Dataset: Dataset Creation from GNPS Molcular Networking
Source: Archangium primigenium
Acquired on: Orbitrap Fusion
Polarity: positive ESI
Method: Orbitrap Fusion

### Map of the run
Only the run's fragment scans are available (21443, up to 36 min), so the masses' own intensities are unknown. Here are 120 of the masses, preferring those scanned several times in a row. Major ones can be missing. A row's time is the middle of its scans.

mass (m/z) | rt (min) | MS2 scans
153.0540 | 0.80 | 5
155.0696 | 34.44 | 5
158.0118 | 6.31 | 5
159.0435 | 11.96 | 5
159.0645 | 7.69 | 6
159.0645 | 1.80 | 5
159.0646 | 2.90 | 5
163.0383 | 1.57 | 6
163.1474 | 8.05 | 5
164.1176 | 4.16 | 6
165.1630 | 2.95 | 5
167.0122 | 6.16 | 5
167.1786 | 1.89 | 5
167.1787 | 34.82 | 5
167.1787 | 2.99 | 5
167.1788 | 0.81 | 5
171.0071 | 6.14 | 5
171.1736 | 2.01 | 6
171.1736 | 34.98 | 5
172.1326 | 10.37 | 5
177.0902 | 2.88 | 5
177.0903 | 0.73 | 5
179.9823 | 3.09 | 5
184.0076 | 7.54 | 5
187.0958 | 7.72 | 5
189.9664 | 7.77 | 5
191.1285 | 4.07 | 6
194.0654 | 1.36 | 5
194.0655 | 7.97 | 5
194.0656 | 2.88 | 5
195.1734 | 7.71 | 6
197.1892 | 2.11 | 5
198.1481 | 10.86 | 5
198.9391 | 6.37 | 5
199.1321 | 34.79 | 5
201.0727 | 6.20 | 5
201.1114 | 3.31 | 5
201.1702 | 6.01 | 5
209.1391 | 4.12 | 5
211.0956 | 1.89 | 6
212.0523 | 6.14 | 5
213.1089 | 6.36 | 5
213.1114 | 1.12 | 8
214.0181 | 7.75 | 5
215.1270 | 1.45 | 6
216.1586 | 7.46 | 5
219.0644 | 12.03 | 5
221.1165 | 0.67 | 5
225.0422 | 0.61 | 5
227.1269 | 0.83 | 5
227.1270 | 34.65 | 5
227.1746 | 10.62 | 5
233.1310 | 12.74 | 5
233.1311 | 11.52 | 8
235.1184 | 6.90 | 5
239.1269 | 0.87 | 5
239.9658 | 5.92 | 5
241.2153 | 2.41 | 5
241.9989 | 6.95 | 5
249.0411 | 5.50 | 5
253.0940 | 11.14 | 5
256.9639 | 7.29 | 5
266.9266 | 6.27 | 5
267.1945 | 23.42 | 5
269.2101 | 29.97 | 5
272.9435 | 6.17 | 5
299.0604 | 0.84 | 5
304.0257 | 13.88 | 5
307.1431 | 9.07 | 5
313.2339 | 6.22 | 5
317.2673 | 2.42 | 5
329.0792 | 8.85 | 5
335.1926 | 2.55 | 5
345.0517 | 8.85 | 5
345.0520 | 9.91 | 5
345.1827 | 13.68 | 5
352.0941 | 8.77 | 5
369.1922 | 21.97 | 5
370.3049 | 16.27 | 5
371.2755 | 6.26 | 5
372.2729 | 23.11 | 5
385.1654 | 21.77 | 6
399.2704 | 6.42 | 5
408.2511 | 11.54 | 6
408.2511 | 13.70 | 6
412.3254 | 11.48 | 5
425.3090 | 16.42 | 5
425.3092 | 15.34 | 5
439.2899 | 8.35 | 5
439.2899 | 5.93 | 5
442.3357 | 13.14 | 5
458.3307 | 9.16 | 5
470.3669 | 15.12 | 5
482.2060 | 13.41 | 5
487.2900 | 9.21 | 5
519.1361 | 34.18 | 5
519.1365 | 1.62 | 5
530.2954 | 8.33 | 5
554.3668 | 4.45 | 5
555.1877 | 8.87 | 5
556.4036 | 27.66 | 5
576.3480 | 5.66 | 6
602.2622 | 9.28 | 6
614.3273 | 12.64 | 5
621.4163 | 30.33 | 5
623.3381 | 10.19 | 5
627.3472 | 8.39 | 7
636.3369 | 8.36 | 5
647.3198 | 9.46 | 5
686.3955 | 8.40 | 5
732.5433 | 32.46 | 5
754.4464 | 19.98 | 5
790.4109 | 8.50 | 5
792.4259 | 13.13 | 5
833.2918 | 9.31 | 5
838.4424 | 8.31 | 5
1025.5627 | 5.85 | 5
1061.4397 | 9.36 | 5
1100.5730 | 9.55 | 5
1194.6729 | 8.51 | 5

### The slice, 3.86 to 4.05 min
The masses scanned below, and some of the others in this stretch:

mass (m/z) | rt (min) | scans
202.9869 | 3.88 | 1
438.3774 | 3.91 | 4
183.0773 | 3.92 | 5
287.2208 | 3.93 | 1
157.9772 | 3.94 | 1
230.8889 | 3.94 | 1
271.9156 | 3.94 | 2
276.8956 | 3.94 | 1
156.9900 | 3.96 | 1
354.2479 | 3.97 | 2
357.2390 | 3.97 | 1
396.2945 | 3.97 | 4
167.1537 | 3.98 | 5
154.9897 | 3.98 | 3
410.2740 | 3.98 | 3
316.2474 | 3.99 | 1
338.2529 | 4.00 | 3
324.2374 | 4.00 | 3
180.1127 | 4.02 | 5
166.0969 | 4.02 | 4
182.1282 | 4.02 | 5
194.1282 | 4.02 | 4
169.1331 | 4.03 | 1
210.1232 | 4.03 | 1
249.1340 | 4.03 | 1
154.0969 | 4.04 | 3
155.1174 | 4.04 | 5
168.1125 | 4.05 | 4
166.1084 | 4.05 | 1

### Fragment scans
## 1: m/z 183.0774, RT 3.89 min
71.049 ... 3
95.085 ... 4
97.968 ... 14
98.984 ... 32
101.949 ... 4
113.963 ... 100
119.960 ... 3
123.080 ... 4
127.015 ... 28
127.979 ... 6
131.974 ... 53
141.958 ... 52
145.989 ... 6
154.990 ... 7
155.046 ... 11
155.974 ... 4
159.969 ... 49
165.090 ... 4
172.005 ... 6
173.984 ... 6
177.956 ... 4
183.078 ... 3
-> Best ion formula, uncertain: C6H16O4P+. Much of the strong signal is not assigned to this ion.

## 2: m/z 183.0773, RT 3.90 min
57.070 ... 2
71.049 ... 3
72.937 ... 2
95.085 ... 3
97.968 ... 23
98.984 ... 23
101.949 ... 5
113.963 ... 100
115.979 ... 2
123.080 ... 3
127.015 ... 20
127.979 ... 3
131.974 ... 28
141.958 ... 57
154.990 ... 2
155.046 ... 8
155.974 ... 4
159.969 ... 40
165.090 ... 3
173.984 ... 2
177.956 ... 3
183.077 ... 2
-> Best ion formula, uncertain: C6H16O4P+. Much of the strong signal is not assigned to this ion.

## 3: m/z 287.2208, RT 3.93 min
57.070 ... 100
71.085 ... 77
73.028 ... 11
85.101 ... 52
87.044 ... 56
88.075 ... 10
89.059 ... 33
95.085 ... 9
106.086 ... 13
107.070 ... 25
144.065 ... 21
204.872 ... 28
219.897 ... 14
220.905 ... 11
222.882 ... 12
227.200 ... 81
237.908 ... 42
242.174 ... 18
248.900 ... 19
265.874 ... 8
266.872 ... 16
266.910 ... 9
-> Likely formula C16H30O4 ([M+H]+, ion C16H31O4+). Estimated probability 0.87.
Peak formulas, by exact mass:
m/z 227.200 C14H27O2+ loss of C2H4O2
m/z 107.070 C4H11O3+
m/z 95.085 C7H11+
m/z 87.044 C4H7O2+
m/z 85.101 C6H13+
m/z 73.028 C3H5O2+
m/z 71.085 C5H11+
m/z 57.070 C4H9+

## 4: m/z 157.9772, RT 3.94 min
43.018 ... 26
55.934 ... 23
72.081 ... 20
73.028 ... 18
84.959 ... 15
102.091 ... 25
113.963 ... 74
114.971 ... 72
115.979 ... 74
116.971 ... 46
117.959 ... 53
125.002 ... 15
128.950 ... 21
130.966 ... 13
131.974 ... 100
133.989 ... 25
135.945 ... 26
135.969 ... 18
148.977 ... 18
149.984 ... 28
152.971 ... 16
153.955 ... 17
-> Reads as inorganic or metal-containing ion. Estimated probability 0.65.

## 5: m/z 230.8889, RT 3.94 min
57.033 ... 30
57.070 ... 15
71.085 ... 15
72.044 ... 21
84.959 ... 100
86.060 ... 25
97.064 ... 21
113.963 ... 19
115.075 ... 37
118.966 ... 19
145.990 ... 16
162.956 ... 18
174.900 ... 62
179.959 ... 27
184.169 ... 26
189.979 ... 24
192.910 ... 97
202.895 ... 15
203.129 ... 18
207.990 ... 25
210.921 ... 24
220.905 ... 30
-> Best ion formula, uncertain: C4HBrNaO5+. Much of the strong signal is not assigned to this ion.

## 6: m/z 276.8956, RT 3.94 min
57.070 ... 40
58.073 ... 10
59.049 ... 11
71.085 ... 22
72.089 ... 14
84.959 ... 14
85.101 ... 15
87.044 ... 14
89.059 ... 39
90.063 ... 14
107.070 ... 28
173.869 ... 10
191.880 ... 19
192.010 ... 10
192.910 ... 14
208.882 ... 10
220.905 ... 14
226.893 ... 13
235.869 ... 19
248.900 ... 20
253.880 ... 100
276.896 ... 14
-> Precursor loses CO to 248.900. Fragments with one fitting formula: 71.085 C5H11+, 59.049 C3H7O+, 57.070 C4H9+.

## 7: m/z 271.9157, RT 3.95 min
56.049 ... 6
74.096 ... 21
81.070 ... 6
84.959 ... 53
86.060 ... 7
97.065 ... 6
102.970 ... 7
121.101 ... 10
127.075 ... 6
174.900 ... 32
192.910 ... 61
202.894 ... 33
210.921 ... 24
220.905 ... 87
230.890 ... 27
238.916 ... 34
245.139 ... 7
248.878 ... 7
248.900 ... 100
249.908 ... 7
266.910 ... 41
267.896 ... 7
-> Reads as inorganic or metal-containing ion. Estimated probability 0.80.

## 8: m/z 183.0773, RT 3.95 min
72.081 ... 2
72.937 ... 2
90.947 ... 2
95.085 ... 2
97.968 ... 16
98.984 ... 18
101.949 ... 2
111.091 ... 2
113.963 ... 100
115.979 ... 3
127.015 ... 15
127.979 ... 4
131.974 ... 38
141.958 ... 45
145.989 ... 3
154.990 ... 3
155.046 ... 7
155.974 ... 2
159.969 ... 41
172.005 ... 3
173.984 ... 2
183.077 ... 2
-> Best ion formula, uncertain: C6H16O4P+. Much of the strong signal is not assigned to this ion.

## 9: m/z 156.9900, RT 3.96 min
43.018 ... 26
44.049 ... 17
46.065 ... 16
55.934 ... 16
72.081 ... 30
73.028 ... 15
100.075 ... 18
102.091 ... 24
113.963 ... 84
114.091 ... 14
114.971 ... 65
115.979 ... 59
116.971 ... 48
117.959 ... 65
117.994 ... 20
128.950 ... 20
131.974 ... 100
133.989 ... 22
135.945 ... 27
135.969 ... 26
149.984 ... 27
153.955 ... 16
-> Reads as inorganic or metal-containing ion. Estimated probability 0.80.

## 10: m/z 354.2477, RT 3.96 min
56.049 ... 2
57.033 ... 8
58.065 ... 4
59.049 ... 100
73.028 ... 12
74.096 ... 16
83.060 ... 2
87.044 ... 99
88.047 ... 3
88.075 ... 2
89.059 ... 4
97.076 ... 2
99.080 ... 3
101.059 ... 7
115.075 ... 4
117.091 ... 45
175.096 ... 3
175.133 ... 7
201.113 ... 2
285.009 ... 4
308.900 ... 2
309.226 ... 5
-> Best ion formula, uncertain: C16H36NO7+. Estimated probability 0.83.
Peak formulas, by exact mass:
m/z 309.226 C15H33O6+ loss of CH3NO
m/z 175.133 C9H19O3+
m/z 117.091 C6H13O2+
m/z 115.075 C6H11O2+
m/z 101.059 C5H9O2+
m/z 87.044 C4H7O2+
m/z 73.028 C3H5O2+
m/z 59.049 C3H7O+
m/z 57.033 C3H5O+

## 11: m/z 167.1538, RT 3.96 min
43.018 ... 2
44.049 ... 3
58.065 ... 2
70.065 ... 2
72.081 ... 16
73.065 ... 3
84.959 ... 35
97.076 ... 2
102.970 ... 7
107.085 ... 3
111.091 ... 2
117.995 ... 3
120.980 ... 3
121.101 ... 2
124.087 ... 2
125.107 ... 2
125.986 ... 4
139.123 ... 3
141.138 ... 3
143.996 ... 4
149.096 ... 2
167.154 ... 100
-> Composition C10H19N2+; not identified further. This scan alone may not settle the call.

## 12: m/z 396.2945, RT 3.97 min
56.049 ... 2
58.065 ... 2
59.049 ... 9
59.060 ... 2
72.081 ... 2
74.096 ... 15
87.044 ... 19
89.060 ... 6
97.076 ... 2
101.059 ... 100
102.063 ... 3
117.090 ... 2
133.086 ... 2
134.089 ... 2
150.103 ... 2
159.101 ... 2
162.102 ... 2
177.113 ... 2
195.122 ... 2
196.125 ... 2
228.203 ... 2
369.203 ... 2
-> Likely formula C19H38O7 ([M+NH4]+, ion C19H42NO7+). Estimated probability 0.82.
Peak formulas, by exact mass:
m/z 101.059 C5H9O2+
m/z 89.060 C4H9O2+
m/z 87.044 C4H7O2+
m/z 59.049 C3H7O+

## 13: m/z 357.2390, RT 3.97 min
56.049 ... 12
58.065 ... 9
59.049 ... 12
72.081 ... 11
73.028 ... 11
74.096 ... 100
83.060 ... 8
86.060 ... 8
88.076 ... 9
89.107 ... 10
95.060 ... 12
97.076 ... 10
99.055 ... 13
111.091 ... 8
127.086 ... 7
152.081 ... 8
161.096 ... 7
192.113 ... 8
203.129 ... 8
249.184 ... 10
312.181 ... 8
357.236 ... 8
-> Fragments with one fitting formula: 152.081 C7H10N3O+, 127.086 C6H11N2O+, 111.091 C6H11N2+, 99.055 C4H7N2O+, 97.076 C5H9N2+, 95.060 C5H7N2+, 89.107 C4H13N2+, 88.076 C4H10NO+, 86.060 C4H8NO+, 83.060 C4H7N2+, 74.096 C4H12N+, 73.028 C3H5O2+, 72.081 C4H10N+, 59.049 C3H7O+, 58.065 C3H8N+, 56.049 C3H6N+.

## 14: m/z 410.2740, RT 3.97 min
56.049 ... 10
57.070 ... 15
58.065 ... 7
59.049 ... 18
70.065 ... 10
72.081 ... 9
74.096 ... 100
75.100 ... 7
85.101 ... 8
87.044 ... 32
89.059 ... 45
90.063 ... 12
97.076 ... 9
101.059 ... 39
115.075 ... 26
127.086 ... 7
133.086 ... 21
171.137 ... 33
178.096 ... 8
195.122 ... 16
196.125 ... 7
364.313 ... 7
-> Fragments with one fitting formula: 171.137 C10H19O2+, 133.086 C6H13O3+, 127.086 C6H11N2O+, 115.075 C6H11O2+, 101.059 C5H9O2+, 97.076 C5H9N2+, 89.059 C4H9O2+, 87.044 C4H7O2+, 85.101 C6H13+, 74.096 C4H12N+, 72.081 C4H10N+, 70.065 C4H8N+, 59.049 C3H7O+, 58.065 C3H8N+, 57.070 C4H9+, 56.049 C3H6N+. Possible markers: 133.086 (polyethylene glycol unit), 89.059 (polyethylene glycol unit). Ranked ion formulas (unconfirmed): C19H40NO8+ 0.43.

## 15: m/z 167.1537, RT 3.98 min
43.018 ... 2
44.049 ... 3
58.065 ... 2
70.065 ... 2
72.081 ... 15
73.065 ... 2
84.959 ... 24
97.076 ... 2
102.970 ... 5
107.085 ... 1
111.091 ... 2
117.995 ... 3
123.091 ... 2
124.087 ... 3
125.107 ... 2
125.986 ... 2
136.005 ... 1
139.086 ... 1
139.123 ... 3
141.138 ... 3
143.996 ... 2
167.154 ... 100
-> Composition C10H19N2+; not identified further. This scan alone may not settle the call.

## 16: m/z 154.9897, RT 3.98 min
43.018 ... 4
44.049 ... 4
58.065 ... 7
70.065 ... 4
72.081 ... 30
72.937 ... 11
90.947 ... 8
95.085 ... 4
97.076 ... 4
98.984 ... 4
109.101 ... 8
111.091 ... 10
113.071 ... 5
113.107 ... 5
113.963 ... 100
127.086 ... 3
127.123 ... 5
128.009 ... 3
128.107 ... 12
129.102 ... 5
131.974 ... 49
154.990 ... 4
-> Reads as iron adduct ion (FeC4H7N2O+). This scan alone may not settle the call. Estimated probability 0.94.

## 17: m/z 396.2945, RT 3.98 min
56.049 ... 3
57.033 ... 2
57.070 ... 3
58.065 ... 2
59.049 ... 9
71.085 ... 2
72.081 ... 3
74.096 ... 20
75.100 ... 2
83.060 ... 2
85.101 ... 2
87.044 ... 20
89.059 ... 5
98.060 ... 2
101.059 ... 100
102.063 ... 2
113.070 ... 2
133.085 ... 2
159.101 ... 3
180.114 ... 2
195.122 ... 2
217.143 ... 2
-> Likely formula C19H38O7 ([M+NH4]+, ion C19H42NO7+). Estimated probability 0.82.
Peak formulas, by exact mass:
m/z 101.059 C5H9O2+
m/z 89.059 C4H9O2+
m/z 87.044 C4H7O2+
m/z 59.049 C3H7O+

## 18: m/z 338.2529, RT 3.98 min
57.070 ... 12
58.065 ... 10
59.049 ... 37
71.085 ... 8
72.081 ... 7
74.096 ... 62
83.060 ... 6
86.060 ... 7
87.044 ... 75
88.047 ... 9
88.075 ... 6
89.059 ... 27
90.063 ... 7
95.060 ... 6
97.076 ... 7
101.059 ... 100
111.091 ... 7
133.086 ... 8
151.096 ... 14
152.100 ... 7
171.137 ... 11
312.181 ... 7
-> Best ion formula, uncertain: C16H36NO6+. This scan alone may not settle the call. Estimated probability 0.81.
Peak formulas, by exact mass:
m/z 171.137 C10H19O2+
m/z 151.096 C6H15O4+
m/z 133.086 C6H13O3+
m/z 101.059 C5H9O2+
m/z 89.059 C4H9O2+
m/z 87.044 C4H7O2+
m/z 71.085 C5H11+
m/z 59.049 C3H7O+
m/z 57.070 C4H9+

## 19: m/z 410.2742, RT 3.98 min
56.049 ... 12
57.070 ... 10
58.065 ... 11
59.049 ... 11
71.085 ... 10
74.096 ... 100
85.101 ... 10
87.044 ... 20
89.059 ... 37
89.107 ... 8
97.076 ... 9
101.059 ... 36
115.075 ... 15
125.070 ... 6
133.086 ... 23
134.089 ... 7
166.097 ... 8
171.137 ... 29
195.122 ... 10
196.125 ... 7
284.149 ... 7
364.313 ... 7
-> Fragments with one fitting formula: 171.137 C10H19O2+, 166.097 C8H12N3O+, 133.086 C6H13O3+, 125.070 C6H9N2O+, 115.075 C6H11O2+, 101.059 C5H9O2+, 97.076 C5H9N2+, 89.107 C4H13N2+, 89.059 C4H9O2+, 87.044 C4H7O2+, 85.101 C6H13+, 74.096 C4H12N+, 71.085 C5H11+, 59.049 C3H7O+, 58.065 C3H8N+, 57.070 C4H9+, 56.049 C3H6N+. Possible markers: 133.086 (polyethylene glycol unit), 89.059 (polyethylene glycol unit). Ranked ion formulas (unconfirmed): C20H36N5O4+ 0.24; C19H40NO8+ 0.08.

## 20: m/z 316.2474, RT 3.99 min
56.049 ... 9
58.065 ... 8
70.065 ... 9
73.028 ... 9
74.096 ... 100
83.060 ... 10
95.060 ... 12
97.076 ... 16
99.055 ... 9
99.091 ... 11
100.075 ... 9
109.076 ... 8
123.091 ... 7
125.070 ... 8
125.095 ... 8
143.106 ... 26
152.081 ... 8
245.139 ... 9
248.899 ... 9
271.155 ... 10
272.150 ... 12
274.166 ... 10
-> Fragments with one fitting formula: 143.106 C8H15O2+, 125.095 C8H13O+, 123.091 C7H11N2+, 109.076 C6H9N2+, 100.075 C5H10NO+, 99.091 C5H11N2+, 99.055 C4H7N2O+, 97.076 C5H9N2+, 95.060 C5H7N2+, 83.060 C4H7N2+, 74.096 C4H12N+, 73.028 C3H5O2+, 70.065 C4H8N+, 58.065 C3H8N+, 56.049 C3H6N+. Ranked ion formulas (unconfirmed): C17H34NO4+ 0.18.

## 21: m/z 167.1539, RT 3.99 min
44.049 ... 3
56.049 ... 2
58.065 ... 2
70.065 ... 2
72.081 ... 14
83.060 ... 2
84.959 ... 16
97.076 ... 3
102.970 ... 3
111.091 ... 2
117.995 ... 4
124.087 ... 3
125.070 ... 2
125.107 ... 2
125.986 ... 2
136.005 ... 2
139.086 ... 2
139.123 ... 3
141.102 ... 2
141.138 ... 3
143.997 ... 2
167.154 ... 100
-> Composition C10H19N2+; not identified further. This scan alone may not settle the call. Estimated probability 0.93.
Peak formulas, by exact mass:
m/z 167.154 C10H19N2+ precursor
m/z 141.138 C8H17N2+ loss of C2H2
m/z 139.123 C8H15N2+ loss of C2H4
m/z 125.107 C7H13N2+ loss of C3H6
m/z 111.091 C6H11N2+ loss of C4H8
m/z 97.076 C5H9N2+ loss of C5H10
m/z 83.060 C4H7N2+ loss of C6H12
m/z 72.081 C4H10N+ loss of C6H9N
m/z 70.065 C4H8N+ loss of C6H11N
m/z 58.065 C3H8N+
m/z 56.049 C3H6N+
m/z 44.049 C2H6N+

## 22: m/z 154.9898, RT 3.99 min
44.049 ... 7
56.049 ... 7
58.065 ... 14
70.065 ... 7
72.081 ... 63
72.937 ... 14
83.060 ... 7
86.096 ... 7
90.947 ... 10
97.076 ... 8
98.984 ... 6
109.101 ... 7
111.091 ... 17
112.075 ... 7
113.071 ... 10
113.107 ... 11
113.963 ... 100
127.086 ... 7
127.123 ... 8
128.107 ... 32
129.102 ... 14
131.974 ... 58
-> Reads as iron adduct ion (FeC4H7N2O+). This scan alone may not settle the call. Estimated probability 0.94.

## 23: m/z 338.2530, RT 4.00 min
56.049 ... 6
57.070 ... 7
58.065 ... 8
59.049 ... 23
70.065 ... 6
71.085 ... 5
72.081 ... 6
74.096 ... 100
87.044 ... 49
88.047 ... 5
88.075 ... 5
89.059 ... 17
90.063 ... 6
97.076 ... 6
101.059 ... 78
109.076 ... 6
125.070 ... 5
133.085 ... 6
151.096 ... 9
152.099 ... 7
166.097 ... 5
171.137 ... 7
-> Best ion formula, uncertain: C16H36NO6+. This scan alone may not settle the call. Estimated probability 0.66.
Peak formulas, by exact mass:
m/z 171.137 C10H19O2+
m/z 151.096 C6H15O4+
m/z 133.085 C6H13O3+
m/z 101.059 C5H9O2+
m/z 89.059 C4H9O2+
m/z 87.044 C4H7O2+
m/z 71.085 C5H11+
m/z 59.049 C3H7O+
m/z 57.070 C4H9+

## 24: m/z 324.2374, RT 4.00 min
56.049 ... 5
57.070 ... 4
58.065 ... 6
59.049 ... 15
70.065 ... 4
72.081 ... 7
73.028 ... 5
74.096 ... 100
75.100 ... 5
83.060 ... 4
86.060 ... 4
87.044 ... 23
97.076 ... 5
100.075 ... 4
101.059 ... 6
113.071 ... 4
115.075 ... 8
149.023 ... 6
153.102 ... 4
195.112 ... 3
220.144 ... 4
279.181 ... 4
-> Best ion formula, uncertain: C15H34NO6+. This scan alone may not settle the call. Estimated probability 0.87.
Peak formulas, by exact mass:
m/z 115.075 C6H11O2+
m/z 101.059 C5H9O2+
m/z 87.044 C4H7O2+
m/z 73.028 C3H5O2+
m/z 59.049 C3H7O+
m/z 57.070 C4H9+

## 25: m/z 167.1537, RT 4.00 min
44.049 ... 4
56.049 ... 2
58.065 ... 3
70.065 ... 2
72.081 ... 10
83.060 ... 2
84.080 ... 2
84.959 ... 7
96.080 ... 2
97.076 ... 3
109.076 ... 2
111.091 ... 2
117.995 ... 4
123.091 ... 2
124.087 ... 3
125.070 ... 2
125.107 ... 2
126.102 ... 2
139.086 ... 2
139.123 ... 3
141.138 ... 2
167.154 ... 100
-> Composition C10H19N2+; not identified further. This scan alone may not settle the call. Estimated probability 0.93.
Peak formulas, by exact mass:
m/z 167.154 C10H19N2+ precursor
m/z 141.138 C8H17N2+ loss of C2H2
m/z 139.123 C8H15N2+ loss of C2H4
m/z 125.107 C7H13N2+ loss of C3H6
m/z 123.091 C7H11N2+ loss of C3H8
m/z 111.091 C6H11N2+ loss of C4H8
m/z 109.076 C6H9N2+ loss of C4H10
m/z 97.076 C5H9N2+ loss of C5H10
m/z 96.080 C6H10N+ loss of C4H9N
m/z 84.080 C5H10N+ loss of C5H9N
m/z 83.060 C4H7N2+ loss of C6H12
m/z 72.081 C4H10N+ loss of C6H9N
m/z 70.065 C4H8N+ loss of C6H11N
m/z 58.065 C3H8N+
m/z 56.049 C3H6N+
m/z 44.049 C2H6N+

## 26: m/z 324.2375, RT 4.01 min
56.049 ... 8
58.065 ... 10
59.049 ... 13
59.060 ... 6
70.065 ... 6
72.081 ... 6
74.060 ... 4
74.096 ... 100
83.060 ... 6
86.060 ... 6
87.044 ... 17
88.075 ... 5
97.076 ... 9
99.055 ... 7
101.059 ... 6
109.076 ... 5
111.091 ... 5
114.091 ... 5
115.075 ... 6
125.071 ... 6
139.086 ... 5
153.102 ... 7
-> Best ion formula, uncertain: C15H34NO6+. This scan alone may not settle the call. Estimated probability 0.84.
Peak formulas, by exact mass:
m/z 115.075 C6H11O2+
m/z 101.059 C5H9O2+
m/z 87.044 C4H7O2+
m/z 59.049 C3H7O+

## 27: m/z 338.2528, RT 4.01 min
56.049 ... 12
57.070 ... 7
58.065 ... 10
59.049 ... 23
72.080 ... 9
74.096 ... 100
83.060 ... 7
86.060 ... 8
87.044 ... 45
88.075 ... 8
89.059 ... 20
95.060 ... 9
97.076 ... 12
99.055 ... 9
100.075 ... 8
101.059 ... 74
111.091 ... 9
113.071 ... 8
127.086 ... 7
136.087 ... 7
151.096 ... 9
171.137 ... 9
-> Composition C16H36NO6+; not identified further. This scan alone may not settle the call. Estimated probability 0.92.
Peak formulas, by exact mass:
m/z 171.137 C10H19O2+
m/z 151.096 C6H15O4+
m/z 101.059 C5H9O2+
m/z 89.059 C4H9O2+
m/z 87.044 C4H7O2+
m/z 59.049 C3H7O+
m/z 57.070 C4H9+

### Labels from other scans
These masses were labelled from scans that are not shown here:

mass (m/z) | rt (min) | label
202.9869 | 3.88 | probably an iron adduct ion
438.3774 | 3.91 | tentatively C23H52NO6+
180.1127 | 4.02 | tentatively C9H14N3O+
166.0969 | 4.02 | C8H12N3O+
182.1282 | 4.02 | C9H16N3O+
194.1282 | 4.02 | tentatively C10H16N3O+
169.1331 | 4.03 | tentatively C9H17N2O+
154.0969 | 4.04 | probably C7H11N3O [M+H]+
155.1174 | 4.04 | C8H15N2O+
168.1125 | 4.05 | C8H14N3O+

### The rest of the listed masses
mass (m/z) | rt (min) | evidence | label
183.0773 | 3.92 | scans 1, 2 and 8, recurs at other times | tentatively C6H16O4P+ (the spectrum may be mixed) (perhaps background, or a peak's tail)
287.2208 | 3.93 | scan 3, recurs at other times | probably C16H30O4 [M+H]+ (perhaps background, or a peak's tail)
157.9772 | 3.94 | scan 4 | probably an inorganic or metal-containing ion
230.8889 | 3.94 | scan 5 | tentatively C4HBrNaO5+ (the spectrum may be mixed)
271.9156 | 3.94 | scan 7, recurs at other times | probably an inorganic or metal-containing ion (perhaps background, or a peak's tail)
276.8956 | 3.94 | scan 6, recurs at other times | no label (perhaps background, or a peak's tail)
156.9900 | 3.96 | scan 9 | probably an inorganic or metal-containing ion
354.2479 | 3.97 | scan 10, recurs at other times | tentatively C16H36NO7+ (perhaps background, or a peak's tail)
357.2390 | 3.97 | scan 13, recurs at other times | no label (perhaps background, or a peak's tail)
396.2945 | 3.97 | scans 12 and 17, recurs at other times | probably C19H38O7 [M+NH4]+ (perhaps background, or a peak's tail)
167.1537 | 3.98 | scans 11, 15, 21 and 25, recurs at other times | probably C10H19N2+ (perhaps background, or a peak's tail)
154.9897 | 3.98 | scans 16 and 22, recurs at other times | probably an iron adduct ion (perhaps background, or a peak's tail)
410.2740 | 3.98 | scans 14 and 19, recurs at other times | no label (perhaps background, or a peak's tail)
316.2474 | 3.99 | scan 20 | no label
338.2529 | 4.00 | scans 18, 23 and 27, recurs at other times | tentatively C16H36NO6+ (perhaps background, or a peak's tail)
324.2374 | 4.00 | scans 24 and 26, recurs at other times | tentatively C15H34NO6+ (perhaps background, or a peak's tail)
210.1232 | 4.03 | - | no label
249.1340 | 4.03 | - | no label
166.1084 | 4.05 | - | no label